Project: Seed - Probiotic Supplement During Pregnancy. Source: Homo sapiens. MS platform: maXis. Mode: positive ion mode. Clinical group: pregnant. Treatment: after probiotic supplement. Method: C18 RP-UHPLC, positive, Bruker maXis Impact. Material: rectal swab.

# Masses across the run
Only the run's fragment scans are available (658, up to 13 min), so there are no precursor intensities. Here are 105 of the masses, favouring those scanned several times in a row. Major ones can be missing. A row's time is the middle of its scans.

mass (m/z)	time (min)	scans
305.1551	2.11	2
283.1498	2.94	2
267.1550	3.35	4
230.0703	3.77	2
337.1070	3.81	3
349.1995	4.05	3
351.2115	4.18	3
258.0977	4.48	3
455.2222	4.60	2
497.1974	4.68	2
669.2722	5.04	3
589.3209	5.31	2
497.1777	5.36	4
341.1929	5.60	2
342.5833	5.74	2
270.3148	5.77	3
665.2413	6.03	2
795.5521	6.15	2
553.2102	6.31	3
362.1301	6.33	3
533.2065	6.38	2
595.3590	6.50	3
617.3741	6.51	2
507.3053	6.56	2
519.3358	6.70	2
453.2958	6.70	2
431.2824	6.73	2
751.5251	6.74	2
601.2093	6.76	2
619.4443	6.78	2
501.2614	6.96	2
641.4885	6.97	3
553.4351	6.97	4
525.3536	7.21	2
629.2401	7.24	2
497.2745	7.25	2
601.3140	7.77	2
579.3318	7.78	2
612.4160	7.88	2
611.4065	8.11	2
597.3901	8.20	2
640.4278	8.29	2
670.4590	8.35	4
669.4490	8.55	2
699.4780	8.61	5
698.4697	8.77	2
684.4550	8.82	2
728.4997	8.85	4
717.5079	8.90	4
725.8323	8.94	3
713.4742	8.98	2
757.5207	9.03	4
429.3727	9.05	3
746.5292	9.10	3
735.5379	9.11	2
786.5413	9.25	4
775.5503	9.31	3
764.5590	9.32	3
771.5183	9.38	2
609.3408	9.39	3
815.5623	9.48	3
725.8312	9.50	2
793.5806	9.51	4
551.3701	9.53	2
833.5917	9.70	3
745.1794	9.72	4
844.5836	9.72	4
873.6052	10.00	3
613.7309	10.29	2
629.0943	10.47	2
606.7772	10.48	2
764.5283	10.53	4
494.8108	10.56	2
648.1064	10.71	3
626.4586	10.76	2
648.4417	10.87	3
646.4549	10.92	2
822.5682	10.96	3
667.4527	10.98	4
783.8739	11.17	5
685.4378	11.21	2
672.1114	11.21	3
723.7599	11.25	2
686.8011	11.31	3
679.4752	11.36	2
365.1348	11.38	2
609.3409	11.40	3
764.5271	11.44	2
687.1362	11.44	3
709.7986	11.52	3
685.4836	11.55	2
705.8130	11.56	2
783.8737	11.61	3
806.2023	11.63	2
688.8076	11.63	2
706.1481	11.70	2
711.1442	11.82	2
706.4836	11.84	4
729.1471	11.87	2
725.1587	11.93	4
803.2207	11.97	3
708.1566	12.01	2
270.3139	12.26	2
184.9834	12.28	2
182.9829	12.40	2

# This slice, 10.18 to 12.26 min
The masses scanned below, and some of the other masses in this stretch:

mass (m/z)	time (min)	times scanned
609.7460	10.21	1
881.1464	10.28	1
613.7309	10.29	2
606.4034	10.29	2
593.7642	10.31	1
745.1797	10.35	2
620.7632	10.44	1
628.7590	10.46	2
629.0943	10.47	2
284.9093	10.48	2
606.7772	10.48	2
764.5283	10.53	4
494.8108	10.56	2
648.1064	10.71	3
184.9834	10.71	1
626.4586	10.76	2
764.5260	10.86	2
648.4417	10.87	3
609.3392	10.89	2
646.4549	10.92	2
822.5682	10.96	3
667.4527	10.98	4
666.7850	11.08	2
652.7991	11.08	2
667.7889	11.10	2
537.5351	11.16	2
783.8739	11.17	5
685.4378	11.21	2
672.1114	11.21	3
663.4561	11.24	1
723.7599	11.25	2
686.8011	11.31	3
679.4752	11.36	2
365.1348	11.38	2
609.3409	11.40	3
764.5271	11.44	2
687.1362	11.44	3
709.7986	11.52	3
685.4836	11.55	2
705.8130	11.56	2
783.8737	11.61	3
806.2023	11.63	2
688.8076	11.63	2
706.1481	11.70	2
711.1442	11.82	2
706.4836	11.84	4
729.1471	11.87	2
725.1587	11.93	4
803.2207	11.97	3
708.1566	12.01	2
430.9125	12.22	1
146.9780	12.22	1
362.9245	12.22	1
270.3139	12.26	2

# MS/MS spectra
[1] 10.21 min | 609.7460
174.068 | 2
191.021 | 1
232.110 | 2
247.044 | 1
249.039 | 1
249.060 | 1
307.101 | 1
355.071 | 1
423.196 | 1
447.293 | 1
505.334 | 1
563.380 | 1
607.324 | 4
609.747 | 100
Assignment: Reads as siloxane background ion. This scan alone may not settle the call. Confidence 0.92.

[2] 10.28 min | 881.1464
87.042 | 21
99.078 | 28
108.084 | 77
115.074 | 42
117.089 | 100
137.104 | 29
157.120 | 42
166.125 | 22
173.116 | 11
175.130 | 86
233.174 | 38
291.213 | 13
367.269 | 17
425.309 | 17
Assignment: Low-mass fragments fit 166.125 C10H16NO+, 87.042 C4H7O2+. Formula: undetermined. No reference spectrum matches.

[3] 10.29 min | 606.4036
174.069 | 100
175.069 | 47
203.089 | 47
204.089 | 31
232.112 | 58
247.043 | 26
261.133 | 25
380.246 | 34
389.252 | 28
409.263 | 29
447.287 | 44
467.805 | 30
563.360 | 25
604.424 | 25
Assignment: Tentative formulas, best first: C34H56NO8+, score 0.13. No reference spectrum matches.

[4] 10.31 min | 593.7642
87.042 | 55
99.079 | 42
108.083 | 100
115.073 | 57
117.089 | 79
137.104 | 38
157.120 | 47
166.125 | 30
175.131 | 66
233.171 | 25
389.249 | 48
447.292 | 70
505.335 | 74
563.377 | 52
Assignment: Low-mass fragments fit 166.125 C10H16NO+. Formula: undetermined. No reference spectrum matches.

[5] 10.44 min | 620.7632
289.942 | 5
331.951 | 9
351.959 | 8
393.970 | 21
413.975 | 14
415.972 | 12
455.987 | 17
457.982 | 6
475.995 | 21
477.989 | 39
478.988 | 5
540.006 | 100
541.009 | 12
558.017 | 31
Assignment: Reads as inorganic or metal-containing ion. Confidence 0.80.

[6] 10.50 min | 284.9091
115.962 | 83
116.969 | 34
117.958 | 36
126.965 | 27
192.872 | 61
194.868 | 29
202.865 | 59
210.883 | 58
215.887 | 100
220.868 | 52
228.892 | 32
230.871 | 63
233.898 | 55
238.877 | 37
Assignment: Reads as inorganic or metal-containing ion. Confidence 0.80.

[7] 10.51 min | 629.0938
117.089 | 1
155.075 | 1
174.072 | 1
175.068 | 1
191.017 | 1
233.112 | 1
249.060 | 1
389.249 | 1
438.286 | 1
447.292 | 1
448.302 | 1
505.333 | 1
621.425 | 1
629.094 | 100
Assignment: Reads as siloxane background ion. This scan alone may not settle the call. Confidence 0.92.

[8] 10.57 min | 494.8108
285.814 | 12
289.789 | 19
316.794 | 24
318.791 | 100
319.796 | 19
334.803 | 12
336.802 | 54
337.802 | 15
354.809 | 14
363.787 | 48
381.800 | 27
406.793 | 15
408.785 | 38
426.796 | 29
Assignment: Reads as inorganic or metal-containing ion. Confidence 0.80.

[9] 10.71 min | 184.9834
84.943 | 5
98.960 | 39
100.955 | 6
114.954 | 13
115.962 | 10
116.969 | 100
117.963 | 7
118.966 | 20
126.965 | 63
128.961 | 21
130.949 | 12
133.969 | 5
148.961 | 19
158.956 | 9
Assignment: Reads as inorganic or metal-containing ion. Confidence 0.80.

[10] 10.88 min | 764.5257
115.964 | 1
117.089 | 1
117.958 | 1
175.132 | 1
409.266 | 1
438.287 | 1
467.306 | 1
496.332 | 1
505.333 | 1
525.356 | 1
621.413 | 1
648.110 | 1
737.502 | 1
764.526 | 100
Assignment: Tentative composition C43H75NO8P+. This scan alone may not settle the call. Confidence 0.71.
Annotated peaks: 764.526 C43H75NO8P+ precursor; 505.333 C26H50O7P+; 175.132 C9H19O3+; 117.089 C6H13O2+

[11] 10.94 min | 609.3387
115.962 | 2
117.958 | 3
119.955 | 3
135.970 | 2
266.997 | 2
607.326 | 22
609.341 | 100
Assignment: Reads as siloxane background ion. This scan alone may not settle the call. Confidence 0.85.

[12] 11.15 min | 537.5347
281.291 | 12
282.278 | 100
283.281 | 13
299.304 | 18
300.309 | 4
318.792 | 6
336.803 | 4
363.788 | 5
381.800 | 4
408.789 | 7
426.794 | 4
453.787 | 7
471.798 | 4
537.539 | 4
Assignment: [M+H]+ of C34H68N2O2; a weak lead is N-[2-(hexadecanoylamino)ethyl]hexadecanamide, CCCCCCCCCCCCCCCC(=O)NCCNC(=O)CCCCCCCCCCCCCCC or something close to it. Confidence 0.65. Likely class: Fatty Acyls. This scan alone may not settle the call.
Annotated peaks: 537.539 C34H69N2O2+ precursor; 299.304 C18H39N2O+; 282.278 C18H36NO+

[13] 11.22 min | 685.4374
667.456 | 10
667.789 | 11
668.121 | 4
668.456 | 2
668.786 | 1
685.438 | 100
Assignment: Tentative composition C42H63NaO4P+. Another ion of the same compound would help confirm this.

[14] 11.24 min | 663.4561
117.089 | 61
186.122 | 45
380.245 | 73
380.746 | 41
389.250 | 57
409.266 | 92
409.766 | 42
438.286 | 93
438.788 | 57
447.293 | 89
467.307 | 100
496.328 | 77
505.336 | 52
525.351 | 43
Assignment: Tentative composition C42H64O4P+. This scan alone may not settle the call.

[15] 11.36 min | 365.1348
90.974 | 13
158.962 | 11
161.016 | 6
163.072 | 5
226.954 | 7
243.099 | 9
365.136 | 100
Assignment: Tentative composition C20H22NaO5+. This scan alone may not settle the call.

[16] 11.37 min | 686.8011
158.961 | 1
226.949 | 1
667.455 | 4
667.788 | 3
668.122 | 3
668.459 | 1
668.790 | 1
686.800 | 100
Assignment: Reads as inorganic or metal-containing ion. This scan alone may not settle the call. Confidence 0.74.

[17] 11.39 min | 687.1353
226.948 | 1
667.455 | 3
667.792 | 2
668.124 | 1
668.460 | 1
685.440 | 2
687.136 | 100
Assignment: Reads as inorganic or metal-containing ion. This scan alone may not settle the call. Confidence 0.65.

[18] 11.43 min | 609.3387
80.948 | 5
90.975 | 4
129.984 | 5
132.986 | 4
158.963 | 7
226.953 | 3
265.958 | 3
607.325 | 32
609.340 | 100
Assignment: Tentative composition C34H50NaO8+. This scan alone may not settle the call.

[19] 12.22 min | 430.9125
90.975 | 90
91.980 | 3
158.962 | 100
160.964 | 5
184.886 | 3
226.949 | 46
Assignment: Reads as salt cluster ion. Confidence 0.80.

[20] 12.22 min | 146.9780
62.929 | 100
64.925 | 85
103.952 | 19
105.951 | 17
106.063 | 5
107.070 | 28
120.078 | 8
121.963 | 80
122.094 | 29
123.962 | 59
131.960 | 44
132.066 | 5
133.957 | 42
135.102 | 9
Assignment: Reads as inorganic or metal-containing ion. Confidence 0.80.

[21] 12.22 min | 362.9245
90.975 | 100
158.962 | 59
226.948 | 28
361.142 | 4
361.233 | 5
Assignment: Reads as salt cluster ion. Confidence 0.80.

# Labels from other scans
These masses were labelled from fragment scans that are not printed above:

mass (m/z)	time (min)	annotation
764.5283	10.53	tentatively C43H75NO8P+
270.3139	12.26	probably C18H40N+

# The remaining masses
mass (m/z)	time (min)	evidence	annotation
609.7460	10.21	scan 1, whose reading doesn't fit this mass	unknown
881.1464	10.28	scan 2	unknown
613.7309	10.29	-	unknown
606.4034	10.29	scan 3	unknown
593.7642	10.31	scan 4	unknown
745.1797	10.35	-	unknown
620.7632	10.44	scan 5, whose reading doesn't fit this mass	unknown
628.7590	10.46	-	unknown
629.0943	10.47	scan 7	probably a siloxane background ion
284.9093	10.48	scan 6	probably an inorganic or metal-containing ion
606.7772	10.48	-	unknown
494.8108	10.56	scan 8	probably an inorganic or metal-containing ion
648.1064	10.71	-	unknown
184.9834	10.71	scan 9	probably an inorganic or metal-containing ion
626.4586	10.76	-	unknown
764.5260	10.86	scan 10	tentatively C43H75NO8P+
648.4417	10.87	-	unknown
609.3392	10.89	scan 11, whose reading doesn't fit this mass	unknown
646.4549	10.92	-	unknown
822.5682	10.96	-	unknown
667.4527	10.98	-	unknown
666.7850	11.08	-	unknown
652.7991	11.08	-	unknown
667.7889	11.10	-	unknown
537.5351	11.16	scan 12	tentatively N-[2-(hexadecanoylamino)ethyl]hexadecanamide or an isomer, C34H68N2O2 [M+H]+, usually a lab contaminant
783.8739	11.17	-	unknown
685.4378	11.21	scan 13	tentatively C42H63NaO4P+
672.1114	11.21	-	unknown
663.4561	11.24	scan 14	tentatively C42H64O4P+
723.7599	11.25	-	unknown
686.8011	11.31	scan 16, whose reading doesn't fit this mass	unknown
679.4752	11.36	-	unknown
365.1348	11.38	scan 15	tentatively C20H22NaO5+
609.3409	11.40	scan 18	tentatively C34H50NaO8+
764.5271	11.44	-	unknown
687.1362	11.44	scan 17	probably an inorganic or metal-containing ion
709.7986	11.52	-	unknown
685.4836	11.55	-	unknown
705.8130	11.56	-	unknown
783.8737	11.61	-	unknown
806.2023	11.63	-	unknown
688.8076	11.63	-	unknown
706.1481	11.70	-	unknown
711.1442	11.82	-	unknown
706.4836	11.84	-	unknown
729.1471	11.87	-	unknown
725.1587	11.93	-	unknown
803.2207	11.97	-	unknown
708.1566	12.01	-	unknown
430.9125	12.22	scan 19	probably a salt cluster ion
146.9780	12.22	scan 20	probably an inorganic or metal-containing ion
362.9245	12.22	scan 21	probably a salt cluster ion